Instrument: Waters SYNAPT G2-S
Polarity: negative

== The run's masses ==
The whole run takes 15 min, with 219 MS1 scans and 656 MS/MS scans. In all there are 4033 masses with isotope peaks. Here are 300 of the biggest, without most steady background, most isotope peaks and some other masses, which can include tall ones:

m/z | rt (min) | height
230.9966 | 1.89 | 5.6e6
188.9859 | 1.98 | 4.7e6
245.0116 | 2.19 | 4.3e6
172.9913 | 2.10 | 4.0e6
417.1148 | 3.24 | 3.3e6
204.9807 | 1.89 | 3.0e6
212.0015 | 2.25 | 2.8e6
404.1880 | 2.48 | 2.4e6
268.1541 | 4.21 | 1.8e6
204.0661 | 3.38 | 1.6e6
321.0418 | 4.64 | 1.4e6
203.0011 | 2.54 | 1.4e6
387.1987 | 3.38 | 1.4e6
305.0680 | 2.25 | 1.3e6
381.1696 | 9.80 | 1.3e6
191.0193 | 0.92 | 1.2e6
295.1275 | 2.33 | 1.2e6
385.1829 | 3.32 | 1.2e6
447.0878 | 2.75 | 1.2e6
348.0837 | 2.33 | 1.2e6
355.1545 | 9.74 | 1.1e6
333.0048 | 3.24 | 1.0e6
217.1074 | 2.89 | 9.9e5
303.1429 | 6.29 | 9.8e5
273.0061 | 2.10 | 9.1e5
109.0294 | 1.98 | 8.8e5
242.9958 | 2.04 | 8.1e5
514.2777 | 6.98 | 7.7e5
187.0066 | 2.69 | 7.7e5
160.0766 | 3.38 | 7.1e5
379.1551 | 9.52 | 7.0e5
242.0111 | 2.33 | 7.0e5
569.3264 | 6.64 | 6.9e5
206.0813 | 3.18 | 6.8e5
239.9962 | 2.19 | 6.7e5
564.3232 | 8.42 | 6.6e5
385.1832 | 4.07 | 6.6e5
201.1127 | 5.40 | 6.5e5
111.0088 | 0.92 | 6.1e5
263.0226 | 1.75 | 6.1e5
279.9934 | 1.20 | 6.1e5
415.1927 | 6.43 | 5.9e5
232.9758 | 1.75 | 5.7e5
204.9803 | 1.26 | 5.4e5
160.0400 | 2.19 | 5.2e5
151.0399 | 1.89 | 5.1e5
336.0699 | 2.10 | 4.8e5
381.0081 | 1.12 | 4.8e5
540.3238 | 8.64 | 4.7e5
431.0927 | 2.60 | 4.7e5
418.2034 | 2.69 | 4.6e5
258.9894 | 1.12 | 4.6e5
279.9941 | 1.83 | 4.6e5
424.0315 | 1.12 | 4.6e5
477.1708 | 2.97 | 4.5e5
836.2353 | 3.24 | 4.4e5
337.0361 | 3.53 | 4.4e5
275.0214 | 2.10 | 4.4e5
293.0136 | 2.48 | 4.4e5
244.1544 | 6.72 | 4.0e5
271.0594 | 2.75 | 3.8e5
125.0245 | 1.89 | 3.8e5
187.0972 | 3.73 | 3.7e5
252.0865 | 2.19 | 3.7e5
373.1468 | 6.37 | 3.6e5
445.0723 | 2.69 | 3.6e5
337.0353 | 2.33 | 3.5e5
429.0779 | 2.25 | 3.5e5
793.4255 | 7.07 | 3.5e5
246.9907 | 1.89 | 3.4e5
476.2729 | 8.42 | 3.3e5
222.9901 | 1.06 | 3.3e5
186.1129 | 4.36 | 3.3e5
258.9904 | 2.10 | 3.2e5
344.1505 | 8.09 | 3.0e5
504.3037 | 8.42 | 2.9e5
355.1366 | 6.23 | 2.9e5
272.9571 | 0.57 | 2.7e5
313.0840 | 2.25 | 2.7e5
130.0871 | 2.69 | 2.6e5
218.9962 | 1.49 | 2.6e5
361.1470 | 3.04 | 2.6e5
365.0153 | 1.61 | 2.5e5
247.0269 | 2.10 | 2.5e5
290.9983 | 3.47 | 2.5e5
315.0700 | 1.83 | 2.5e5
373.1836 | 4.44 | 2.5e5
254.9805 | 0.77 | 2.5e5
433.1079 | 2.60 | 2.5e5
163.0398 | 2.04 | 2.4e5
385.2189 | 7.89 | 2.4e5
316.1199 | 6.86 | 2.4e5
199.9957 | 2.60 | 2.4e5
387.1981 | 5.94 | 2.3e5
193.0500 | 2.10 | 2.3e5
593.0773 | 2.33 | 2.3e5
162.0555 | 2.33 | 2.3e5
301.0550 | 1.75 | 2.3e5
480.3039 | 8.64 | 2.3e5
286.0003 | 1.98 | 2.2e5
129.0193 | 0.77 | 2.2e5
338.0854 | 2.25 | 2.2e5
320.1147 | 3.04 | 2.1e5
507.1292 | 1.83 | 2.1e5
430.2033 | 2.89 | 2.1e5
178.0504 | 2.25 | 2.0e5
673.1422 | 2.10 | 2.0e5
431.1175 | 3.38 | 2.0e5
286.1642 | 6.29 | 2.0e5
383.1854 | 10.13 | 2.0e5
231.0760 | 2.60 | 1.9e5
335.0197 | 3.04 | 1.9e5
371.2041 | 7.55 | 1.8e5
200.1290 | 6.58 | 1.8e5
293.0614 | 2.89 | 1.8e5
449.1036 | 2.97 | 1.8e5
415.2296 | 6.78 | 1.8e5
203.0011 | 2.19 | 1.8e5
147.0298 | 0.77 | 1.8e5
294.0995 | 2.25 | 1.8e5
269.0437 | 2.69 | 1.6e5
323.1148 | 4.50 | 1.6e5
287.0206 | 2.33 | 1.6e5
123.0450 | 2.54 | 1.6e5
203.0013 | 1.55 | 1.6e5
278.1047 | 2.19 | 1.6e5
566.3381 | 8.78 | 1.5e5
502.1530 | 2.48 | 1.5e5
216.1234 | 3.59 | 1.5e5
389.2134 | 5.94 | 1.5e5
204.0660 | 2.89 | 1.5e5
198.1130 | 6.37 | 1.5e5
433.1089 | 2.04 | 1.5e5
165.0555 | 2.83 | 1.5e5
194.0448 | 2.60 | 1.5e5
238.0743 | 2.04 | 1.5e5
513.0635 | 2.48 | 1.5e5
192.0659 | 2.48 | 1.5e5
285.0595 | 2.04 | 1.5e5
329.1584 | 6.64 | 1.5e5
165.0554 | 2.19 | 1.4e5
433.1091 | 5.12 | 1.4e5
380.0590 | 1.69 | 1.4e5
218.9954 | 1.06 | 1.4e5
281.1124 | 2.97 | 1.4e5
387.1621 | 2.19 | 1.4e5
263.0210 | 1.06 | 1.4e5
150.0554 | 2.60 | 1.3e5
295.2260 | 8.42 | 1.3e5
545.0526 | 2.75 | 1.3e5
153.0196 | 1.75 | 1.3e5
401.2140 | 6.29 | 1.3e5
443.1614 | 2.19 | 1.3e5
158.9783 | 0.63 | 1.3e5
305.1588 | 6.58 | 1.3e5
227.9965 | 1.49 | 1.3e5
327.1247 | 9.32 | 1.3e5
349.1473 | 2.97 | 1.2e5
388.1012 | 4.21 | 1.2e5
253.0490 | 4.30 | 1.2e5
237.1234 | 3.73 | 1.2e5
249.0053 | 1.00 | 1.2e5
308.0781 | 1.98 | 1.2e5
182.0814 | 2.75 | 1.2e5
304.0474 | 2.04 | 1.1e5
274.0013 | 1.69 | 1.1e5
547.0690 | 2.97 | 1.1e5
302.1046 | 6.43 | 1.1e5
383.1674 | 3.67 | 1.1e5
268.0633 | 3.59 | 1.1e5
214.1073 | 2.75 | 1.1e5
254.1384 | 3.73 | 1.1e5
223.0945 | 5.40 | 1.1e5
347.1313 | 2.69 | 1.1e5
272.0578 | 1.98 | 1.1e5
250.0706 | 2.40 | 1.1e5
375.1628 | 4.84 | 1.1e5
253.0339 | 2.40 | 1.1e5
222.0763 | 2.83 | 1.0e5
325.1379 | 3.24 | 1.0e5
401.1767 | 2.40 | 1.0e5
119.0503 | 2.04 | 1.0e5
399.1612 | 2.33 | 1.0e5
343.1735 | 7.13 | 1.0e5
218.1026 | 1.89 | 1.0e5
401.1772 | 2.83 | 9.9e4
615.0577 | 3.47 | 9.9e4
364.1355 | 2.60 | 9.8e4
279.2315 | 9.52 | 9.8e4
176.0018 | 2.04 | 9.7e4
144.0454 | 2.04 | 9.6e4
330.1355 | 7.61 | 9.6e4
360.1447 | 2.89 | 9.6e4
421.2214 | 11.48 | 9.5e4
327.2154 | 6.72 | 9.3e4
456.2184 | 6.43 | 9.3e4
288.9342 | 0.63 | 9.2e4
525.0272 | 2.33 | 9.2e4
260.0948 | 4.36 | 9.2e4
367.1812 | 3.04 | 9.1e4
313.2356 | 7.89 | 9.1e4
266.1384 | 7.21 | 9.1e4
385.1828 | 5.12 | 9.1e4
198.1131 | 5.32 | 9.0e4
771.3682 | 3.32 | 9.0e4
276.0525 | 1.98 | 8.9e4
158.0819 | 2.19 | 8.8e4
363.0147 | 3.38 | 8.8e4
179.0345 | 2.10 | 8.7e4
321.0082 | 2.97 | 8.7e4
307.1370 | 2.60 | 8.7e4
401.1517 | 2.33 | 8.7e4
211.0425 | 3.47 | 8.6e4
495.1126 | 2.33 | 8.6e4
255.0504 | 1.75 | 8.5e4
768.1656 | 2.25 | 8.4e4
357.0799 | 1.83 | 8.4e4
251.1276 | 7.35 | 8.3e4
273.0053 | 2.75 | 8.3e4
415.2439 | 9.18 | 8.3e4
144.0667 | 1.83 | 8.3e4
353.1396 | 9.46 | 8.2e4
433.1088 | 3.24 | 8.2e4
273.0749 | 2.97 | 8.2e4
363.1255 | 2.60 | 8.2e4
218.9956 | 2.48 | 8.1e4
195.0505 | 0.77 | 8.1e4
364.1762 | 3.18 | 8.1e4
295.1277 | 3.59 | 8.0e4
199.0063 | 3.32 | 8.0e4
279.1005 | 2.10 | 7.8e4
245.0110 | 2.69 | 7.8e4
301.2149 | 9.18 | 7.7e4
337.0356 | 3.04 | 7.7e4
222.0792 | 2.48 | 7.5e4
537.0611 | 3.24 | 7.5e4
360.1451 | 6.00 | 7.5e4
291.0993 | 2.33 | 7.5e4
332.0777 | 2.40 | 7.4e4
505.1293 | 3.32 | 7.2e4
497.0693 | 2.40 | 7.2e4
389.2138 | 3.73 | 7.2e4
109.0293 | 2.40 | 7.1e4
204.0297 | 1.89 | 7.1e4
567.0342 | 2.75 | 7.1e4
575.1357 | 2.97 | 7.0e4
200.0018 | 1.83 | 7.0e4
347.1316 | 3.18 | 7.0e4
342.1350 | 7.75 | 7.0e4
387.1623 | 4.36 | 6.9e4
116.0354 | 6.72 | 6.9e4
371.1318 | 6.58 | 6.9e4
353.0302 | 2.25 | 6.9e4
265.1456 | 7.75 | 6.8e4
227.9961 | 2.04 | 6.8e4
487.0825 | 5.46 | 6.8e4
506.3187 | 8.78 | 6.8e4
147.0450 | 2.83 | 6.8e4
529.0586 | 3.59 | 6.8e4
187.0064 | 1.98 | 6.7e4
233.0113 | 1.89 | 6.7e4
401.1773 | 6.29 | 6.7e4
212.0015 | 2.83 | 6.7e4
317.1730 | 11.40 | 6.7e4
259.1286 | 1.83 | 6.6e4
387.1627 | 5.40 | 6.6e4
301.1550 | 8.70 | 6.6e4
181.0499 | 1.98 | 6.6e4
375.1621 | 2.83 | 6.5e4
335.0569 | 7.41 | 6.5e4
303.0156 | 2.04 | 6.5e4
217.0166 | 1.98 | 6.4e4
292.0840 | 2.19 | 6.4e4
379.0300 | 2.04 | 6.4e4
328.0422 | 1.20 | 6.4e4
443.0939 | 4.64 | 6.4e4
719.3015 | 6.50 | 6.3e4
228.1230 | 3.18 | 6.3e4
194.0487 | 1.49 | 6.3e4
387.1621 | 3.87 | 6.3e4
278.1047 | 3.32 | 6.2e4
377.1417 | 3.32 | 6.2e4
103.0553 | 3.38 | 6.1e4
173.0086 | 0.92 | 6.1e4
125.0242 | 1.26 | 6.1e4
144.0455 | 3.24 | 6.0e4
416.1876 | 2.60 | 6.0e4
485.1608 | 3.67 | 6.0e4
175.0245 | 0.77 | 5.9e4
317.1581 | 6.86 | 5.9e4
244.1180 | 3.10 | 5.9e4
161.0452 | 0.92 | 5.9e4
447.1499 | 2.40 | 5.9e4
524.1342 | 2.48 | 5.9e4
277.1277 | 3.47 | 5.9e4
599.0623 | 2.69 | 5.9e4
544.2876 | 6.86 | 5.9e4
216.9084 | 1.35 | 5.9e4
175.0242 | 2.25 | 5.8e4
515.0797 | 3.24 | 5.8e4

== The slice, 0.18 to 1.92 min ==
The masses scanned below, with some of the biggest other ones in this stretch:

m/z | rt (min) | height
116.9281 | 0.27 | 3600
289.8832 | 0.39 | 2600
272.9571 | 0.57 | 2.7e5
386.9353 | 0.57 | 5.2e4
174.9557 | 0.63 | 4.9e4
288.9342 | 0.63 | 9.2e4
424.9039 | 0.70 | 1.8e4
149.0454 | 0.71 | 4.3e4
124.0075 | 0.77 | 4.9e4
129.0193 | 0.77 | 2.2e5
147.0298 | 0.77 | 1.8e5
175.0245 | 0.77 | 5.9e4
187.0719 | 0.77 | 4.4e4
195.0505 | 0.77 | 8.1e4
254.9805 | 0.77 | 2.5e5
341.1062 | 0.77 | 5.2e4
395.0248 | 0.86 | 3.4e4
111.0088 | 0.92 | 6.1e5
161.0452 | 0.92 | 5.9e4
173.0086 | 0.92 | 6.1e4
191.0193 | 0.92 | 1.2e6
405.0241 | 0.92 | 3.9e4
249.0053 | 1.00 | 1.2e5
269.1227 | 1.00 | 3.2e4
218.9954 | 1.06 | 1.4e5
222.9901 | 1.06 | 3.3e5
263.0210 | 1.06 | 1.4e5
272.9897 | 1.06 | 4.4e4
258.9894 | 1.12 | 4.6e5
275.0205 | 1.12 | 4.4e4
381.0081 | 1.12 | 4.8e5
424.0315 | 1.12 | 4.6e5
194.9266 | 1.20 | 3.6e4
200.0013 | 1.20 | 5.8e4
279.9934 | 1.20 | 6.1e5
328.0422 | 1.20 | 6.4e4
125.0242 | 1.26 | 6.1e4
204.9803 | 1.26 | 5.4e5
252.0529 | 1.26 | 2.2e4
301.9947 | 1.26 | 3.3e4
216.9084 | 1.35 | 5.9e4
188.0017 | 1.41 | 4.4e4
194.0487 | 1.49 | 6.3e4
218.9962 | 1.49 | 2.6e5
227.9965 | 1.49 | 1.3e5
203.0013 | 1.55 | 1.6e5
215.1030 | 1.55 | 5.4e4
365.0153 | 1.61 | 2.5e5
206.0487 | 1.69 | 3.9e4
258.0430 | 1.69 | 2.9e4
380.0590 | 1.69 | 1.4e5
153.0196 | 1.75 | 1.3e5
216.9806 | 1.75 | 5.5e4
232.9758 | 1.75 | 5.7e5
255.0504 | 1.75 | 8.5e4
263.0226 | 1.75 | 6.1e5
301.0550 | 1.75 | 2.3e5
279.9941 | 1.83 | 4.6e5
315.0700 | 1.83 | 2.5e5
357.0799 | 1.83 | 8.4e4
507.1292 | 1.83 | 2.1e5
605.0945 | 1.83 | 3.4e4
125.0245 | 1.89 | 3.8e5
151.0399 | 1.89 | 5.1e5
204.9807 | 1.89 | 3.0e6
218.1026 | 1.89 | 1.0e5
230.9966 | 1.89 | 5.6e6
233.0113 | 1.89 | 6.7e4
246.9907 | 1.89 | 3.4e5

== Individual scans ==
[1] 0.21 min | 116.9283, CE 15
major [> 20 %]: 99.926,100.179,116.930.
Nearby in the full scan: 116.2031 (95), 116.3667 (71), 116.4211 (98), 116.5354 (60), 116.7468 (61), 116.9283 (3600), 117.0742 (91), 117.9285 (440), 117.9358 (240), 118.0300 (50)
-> Reads as inorganic or metal-containing ion. A better scan would help confirm this.

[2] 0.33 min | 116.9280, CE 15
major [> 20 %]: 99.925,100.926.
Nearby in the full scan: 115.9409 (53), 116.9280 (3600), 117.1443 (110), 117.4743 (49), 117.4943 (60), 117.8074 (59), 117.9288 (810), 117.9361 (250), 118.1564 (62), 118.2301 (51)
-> Reads as inorganic or metal-containing ion. A better scan would help confirm this.

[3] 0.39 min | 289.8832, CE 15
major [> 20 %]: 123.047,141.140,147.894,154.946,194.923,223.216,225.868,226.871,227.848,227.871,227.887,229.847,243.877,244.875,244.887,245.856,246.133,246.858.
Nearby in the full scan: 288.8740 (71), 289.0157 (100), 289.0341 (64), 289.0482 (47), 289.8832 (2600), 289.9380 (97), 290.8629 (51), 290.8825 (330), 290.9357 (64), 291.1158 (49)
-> Precursor loses CH2O2 to 243.877, CH2O2 + H2O to 225.868.

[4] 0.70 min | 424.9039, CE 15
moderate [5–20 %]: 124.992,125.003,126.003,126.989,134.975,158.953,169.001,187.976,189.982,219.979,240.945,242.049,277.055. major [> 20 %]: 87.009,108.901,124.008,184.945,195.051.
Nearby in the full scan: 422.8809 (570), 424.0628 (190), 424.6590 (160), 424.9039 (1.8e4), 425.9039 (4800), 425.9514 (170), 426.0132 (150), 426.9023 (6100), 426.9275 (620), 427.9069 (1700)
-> No confident match or formula.

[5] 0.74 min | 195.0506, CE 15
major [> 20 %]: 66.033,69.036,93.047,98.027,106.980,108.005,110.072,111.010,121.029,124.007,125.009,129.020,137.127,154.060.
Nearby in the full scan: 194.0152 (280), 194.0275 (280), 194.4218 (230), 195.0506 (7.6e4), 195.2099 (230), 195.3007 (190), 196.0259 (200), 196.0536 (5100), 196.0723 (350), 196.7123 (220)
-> Best ion formula, uncertain: C6H11O7-. A better scan would help confirm this. Much of the strong signal is not assigned to this ion.

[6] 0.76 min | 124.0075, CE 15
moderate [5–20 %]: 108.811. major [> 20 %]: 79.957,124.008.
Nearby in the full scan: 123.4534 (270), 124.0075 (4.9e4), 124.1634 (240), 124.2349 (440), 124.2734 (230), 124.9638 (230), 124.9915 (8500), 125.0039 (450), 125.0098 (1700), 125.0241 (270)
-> Likely Taurine, NCCS(=O)(=O)O (C2H7NO3S, [M-H]-). A better scan would help confirm this.
Structure candidates for C2H7NO3S [M-H]-, most likely first:
  Taurine, NCCS(=O)(=O)O 0.87
  none of these 0.13

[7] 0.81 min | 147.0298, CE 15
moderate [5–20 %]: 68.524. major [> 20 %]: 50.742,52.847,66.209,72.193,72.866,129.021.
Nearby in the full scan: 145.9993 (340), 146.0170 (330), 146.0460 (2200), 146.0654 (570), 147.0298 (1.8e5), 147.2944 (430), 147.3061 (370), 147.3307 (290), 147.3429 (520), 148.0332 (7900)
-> Composition C5H7O5-; not identified further. A better scan would help confirm this. Much of the strong signal is not assigned to this ion.

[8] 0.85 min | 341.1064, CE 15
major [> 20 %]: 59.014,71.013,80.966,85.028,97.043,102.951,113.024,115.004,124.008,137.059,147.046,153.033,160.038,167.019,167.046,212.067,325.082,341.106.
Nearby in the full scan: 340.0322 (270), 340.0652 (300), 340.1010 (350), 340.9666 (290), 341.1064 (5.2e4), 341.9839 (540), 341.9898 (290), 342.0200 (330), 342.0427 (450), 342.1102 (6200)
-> Unassigned.

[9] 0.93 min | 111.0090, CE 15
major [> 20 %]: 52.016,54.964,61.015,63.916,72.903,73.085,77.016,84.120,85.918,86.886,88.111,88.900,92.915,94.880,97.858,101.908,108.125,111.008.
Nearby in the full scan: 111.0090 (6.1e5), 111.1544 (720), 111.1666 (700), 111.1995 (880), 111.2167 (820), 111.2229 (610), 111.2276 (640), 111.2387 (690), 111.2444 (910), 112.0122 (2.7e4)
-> Best ion formula, uncertain: C5H3O3-. Much of the strong signal is not assigned to this ion.

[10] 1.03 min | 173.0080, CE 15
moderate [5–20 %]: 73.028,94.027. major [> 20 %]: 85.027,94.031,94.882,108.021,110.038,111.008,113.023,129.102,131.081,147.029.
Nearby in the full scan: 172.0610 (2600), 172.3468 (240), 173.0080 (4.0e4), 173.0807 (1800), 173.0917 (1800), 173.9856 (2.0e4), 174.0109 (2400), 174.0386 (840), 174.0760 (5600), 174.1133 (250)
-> Composition C6H5O6-; not identified further. Another ion of the same compound would help confirm this. Much of the strong signal is not assigned to this ion.

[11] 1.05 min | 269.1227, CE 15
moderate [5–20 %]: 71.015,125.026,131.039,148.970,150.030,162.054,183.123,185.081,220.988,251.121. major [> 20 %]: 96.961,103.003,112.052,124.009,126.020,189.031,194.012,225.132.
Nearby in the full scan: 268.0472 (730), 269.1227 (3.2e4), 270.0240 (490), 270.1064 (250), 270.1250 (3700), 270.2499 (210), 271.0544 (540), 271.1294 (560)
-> Precursor loses CO2 to 225.132, C3H2O3 to 183.123.

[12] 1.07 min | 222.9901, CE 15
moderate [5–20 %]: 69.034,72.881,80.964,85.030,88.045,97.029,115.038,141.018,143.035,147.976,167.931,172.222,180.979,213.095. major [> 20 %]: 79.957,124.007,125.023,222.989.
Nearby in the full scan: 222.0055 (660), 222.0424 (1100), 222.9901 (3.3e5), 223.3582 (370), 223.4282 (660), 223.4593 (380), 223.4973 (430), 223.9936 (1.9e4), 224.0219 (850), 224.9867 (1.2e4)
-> Precursor loses C2H2O to 180.979, SO3 to 143.035.

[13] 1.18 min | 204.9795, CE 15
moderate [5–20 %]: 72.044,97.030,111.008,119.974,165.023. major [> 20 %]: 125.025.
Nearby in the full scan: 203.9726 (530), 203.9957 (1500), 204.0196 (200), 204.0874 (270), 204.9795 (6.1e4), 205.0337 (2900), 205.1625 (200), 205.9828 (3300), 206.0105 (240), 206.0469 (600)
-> Ion C6H5O6S-, likely [M-H]- of C6H6O6S; structure open. A better scan would help confirm this.
Structure candidates for C6H6O6S [M-H]-, most likely first:
  Pyrogallol-2-O-sulfate, O=S(=O)(O)Oc1c(O)cccc1O 0.05
  4-hydroxycatechol sulfate, O=S(=O)(O)Oc1cc(O)ccc1O 0.05
  Pyrogallol-1-O-sulphate, O=S(=O)(O)Oc1cccc(O)c1O 0.03
  (3,4-dihydroxyphenyl) hydrogen sulfate, O=S(=O)(O)Oc1ccc(O)c(O)c1 (in silico) 0.03
  none of these 0.84
Fragment ions:
  125.025 C6H5O3- loss of SO3
  111.008 C5H3O3- loss of CH2O3S
  97.030 C5H5O2-

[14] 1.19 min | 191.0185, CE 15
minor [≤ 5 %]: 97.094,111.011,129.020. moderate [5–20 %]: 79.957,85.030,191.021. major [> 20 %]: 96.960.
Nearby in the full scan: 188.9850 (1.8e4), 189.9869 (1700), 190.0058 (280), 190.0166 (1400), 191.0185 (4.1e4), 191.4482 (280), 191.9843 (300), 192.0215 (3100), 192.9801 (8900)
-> Composition C6H7O7-; not identified further. A better scan would help confirm this. Much of the strong signal is not assigned to this ion.

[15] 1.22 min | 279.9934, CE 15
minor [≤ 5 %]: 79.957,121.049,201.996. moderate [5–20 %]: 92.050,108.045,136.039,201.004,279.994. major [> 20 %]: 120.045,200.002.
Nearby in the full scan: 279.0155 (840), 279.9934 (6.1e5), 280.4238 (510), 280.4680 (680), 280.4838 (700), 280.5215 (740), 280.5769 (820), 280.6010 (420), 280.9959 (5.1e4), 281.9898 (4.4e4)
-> Formula candidates: C8H10NO6S2- 0.08.

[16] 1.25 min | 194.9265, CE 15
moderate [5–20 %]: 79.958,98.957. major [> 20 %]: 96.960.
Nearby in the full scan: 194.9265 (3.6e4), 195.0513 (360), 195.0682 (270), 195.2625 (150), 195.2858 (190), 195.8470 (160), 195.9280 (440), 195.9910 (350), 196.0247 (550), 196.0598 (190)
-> Reads as inorganic or metal-containing ion.

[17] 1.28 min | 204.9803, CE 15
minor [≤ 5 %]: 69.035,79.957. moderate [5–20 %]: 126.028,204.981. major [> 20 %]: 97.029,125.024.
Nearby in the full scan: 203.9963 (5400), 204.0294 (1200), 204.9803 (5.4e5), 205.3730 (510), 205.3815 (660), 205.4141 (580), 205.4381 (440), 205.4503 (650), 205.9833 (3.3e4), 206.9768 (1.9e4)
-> Best ion formula, uncertain: C6H5O6S-.
Fragment ions:
  204.981 precursor
  125.024 C6H5O3- loss of SO3
  97.029 C5H5O2-
  69.035 C4H5O-

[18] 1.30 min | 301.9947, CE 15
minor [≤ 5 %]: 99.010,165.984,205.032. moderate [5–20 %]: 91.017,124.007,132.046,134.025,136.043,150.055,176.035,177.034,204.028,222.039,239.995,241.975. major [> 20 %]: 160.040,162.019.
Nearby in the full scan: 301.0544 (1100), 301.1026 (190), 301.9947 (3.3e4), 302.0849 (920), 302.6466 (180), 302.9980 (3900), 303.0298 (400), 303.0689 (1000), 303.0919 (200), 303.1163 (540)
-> Best ion formula, uncertain: C8H7F3NO6S-. Another ion of the same compound would help confirm this.
Fragment ions:
  241.975 C6H3F3NO4S- loss of C2H4O2
  239.995 C7H5F3NO3S- loss of CH2O3
  222.039 C8H7F3NO3- loss of SO3
  204.028 C8H5F3NO2- loss of H2O4S
  176.035 C6H7FNO4-
  160.040 C6H7FNO3-
  124.007 C2H6NO3S-

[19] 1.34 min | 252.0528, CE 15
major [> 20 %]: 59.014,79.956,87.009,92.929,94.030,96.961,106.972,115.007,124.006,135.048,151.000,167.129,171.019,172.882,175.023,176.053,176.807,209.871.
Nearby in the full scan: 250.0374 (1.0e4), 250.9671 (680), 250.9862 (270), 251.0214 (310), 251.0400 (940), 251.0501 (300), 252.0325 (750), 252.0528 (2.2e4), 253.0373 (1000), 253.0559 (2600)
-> Not annotated.

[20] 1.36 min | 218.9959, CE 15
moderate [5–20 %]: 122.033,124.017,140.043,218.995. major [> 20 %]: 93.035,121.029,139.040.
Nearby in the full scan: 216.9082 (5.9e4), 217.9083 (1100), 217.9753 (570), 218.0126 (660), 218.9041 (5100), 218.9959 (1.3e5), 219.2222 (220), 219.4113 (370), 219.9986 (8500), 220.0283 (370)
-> Ion C7H7O6S-, likely [M-H]- of C7H8O6S; structure open. Class: Organic sulfuric acids and derivatives.
Fragment ions:
  218.995 precursor
  139.040 C7H7O3- loss of SO3
  121.029 C7H5O2- loss of H2O4S
  93.035 C6H5O-

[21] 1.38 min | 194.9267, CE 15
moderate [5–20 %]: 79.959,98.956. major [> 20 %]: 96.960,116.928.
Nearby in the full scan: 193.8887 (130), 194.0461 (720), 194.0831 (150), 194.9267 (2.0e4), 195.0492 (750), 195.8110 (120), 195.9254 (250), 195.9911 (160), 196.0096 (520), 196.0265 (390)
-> Reads as inorganic or metal-containing ion.

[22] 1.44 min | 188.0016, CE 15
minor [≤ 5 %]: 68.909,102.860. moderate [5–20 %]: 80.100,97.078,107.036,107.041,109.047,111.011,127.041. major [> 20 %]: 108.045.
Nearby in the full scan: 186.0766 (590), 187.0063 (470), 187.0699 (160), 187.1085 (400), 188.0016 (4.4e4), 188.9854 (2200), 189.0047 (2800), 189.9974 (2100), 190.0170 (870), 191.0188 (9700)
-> Precursor loses SO3 to 108.045. Formula candidates: C6H6NO4S- 0.43.

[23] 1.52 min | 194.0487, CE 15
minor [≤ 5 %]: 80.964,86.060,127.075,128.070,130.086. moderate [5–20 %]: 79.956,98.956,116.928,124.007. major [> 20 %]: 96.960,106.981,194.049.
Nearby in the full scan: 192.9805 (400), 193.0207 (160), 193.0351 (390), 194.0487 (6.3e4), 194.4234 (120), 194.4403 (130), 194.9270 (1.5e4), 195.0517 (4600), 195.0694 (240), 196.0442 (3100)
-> Best ion formula, uncertain: C6H12NO4S-.
Fragment ions:
  194.049 precursor
  130.086 C6H12NO2- loss of O2S
  124.007 C2H6NO3S- loss of C4H6O
  106.981 C2H3O3S- loss of C4H9NO
  96.960 HO4S- loss of C6H11N
  86.060 C4H8NO-
  80.964 HO3S-

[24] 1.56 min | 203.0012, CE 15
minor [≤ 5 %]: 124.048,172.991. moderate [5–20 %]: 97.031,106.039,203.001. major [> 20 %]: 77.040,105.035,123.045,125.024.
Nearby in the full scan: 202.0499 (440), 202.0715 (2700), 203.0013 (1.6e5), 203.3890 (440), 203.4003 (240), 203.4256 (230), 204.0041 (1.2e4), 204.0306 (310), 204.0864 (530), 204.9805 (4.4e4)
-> Ion C7H7O5S-, likely [M-H]- of C7H8O5S; structure open. Class: Organic sulfuric acids and derivatives.
Structure candidates for C7H8O5S [M-H]-, most likely first:
  [4-(hydroxymethyl)phenyl] hydrogen sulfate, O=S(=O)(O)Oc1ccc(CO)cc1 (in silico) 0.11
  none of these 0.89
Fragment ions:
  203.001 precursor
  172.991 C6H5O4S- loss of CH2O
  125.024 C6H5O3- loss of CH2O2S
  123.045 C7H7O2- loss of SO3
  105.035 C7H5O- loss of H2O4S
  97.031 C5H5O2-
  77.040 C6H5-

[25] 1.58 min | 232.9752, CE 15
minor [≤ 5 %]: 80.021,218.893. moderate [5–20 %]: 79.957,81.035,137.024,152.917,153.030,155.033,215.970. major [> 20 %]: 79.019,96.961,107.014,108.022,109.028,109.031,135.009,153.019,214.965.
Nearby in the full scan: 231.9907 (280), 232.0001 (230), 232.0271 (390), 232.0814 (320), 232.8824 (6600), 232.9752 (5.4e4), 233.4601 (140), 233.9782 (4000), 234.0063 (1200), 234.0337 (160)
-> Best ion formula, uncertain: C7H5O7S-.
Structure candidates for C7H6O7S [M-H]-, most likely first:
  2,5-dihydroxy-3-sulfobenzoic acid, O=C(O)c1cc(O)cc(S(=O)(=O)O)c1O 0.14
  3,5-Dihydroxybenzoic acid sulfate, O=C(O)c1cc(O)cc(OS(=O)(=O)O)c1 0.06
  none of these 0.80
Fragment ions:
  153.019 C7H5O4- loss of SO3
  137.024 C7H5O3- loss of O4S
  109.031 C6H5O2-
  96.961 HO4S-
  81.035 C5H5O-
  79.019 C5H3O-

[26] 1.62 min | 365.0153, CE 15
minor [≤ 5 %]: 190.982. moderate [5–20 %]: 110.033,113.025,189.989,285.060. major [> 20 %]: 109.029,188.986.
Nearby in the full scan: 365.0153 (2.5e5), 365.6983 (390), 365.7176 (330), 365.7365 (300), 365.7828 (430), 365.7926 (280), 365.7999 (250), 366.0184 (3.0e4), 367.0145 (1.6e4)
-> Ion C12H13O11S-, likely [M-H]- of C12H14O11S; structure open. Class: Organooxygen compounds.
Structure candidates for C12H14O11S [M-H]-, most likely first:
  O=C(O)C1OC(Oc2ccccc2OS(=O)(=O)O)C(O)C(O)C1O (in silico) 0.16
  none of these 0.84
Fragment ions:
  285.060 C12H13O8- loss of SO3
  188.986 C6H5O5S-
  113.025 C5H5O3-
  109.029 C6H5O2-

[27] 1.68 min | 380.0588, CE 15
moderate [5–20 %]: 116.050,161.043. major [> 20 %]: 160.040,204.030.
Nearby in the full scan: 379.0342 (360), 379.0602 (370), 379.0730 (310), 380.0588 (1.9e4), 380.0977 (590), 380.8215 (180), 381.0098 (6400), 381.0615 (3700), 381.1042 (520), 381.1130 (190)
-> Ion C16H14NO10-, likely [M-H]- of C16H15NO10; structure open. Class: Organooxygen compounds.
Fragment ions:
  204.030 C10H6NO4-
  160.040 C9H6NO2-
  116.050 C8H6N-

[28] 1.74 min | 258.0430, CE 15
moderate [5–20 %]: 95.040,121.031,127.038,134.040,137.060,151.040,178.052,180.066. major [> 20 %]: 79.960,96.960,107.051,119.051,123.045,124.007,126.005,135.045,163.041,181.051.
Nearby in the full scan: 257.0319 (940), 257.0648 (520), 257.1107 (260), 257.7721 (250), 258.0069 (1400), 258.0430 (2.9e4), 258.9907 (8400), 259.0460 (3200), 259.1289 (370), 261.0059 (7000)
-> Formula candidates: C10H12NO5S- 0.40.

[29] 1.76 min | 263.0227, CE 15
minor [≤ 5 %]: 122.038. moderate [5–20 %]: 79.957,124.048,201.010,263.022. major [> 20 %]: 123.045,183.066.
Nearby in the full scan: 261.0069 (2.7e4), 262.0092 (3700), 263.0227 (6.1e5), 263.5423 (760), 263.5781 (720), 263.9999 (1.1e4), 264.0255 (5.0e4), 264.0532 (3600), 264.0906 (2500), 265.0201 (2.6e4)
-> Ion C9H11O7S-, likely [M-H]- of C9H12O7S; structure open.
Structure candidates for C9H12O7S [M-H]-, most likely first:
  O=S(=O)(O)Oc1ccc(CC(O)CO)cc1O (in silico) 0.07
  O=S(=O)(O)Oc1cc(CC(O)CO)ccc1O (in silico) 0.06
  none of these 0.87
Fragment ions:
  263.022 precursor
  183.066 C9H11O4- loss of SO3
  123.045 C7H7O2-

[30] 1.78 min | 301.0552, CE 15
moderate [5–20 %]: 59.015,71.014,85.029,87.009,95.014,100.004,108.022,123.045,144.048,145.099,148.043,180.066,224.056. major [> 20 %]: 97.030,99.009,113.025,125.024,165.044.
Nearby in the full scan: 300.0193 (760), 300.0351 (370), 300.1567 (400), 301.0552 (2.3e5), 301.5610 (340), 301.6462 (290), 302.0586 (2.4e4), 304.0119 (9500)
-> Composition C12H13O9-; not identified further. Class: Organooxygen compounds. A better scan would help confirm this.
Fragment ions:
  125.024 C6H5O3-
  123.045 C7H7O2-
  113.025 C5H5O3-
  99.009 C4H3O3-
  97.030 C5H5O2-
  95.014 C5H3O2-
  87.009 C3H3O3-
  85.029 C4H5O2-
  71.014 C3H3O2-
  59.015 C2H3O2-

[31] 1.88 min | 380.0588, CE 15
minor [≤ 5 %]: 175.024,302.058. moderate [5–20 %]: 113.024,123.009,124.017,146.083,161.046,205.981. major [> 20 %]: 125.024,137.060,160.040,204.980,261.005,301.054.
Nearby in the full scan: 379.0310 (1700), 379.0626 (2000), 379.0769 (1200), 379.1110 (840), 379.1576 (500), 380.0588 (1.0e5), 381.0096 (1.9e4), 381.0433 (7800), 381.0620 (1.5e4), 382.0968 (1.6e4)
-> Best ion formula, uncertain: C16H14NO10-. A better scan would help confirm this.
Fragment ions:
  175.024 C6H7O6-
  160.040 C9H6NO2-
  137.060 C8H9O2-
  125.024 C6H5O3-
  113.024 C5H5O3-

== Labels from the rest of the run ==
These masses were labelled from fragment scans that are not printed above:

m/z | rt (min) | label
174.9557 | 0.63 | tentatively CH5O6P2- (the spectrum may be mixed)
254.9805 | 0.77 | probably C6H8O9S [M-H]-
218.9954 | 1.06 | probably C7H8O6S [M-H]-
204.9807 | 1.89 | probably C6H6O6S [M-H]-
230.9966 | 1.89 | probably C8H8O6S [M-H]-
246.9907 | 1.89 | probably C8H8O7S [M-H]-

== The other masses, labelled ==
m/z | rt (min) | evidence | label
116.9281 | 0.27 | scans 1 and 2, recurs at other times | probably an inorganic or metal-containing ion (perhaps background, or a peak's tail)
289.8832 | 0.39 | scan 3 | no label
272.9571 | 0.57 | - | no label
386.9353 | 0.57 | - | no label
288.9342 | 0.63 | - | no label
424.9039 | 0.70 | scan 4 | no label
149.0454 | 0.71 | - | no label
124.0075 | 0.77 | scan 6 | likely Taurine, C2H7NO3S [M-H]-
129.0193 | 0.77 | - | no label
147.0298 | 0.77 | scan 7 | probably C5H7O5- (the spectrum may be mixed)
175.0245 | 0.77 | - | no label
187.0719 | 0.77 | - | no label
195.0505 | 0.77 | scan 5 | tentatively C6H11O7- (the spectrum may be mixed)
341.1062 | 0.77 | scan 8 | no label
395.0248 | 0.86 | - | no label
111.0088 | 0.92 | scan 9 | tentatively C5H3O3- (the spectrum may be mixed)
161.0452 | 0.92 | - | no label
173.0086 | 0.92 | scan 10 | probably C6H5O6- (the spectrum may be mixed)
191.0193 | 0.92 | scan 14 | probably C6H7O7- (the spectrum may be mixed)
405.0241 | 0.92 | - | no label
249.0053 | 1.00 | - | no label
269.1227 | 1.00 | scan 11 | no label
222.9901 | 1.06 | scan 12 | no label
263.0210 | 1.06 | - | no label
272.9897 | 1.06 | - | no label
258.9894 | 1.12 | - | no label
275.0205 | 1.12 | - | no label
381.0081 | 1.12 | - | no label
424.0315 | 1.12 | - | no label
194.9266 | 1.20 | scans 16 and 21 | probably an inorganic or metal-containing ion
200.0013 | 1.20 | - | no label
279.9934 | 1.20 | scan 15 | no label
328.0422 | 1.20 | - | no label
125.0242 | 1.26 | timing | probably an in-source fragment of the molecule that gives 204.9803 (C6H6O6S)
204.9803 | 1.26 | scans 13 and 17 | probably C6H6O6S [M-H]-
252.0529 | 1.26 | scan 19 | no label
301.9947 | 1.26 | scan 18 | tentatively C8H7F3NO6S-
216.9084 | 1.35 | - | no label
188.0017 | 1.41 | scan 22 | no label
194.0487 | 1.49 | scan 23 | tentatively C6H12NO4S-
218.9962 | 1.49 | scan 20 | probably C7H8O6S [M-H]-
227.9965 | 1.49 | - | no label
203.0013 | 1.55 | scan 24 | probably C7H8O5S [M-H]-
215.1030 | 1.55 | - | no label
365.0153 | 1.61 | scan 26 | probably C12H14O11S [M-H]-
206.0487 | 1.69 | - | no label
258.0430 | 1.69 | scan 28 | no label
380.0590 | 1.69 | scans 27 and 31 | probably C16H15NO10 [M-H]-
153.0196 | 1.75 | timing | probably an in-source fragment of the molecule that gives 232.9758 (tentatively C7H5O7S-)
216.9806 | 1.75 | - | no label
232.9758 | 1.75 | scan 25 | tentatively C7H5O7S-
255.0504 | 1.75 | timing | probably [M-H]- of the molecule that gives 301.0550 (C11H12O7)
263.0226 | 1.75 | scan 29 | probably C9H12O7S [M-H]-
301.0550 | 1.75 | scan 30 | probably C12H13O9-, which with 255.0504 and 315.0700 fits [M+HCOO]- of C11H12O7
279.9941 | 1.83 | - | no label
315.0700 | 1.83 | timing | probably [M+CH3COO]- of the molecule that gives 301.0550 (C11H12O7)
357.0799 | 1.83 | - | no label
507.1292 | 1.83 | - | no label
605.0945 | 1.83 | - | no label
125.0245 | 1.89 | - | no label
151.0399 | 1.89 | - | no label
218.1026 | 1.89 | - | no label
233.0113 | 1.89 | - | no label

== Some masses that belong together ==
- At 1.26 min, 2 masses probably come from one molecule, C6H6O6S: 204.9803 [M-H]- and 125.0242 fragment.
- At 1.75 min, 3 masses probably come from one molecule, C11H12O7: 301.0550 [M+HCOO]-, 255.0504 [M-H]- and 315.0700 [M+CH3COO]-.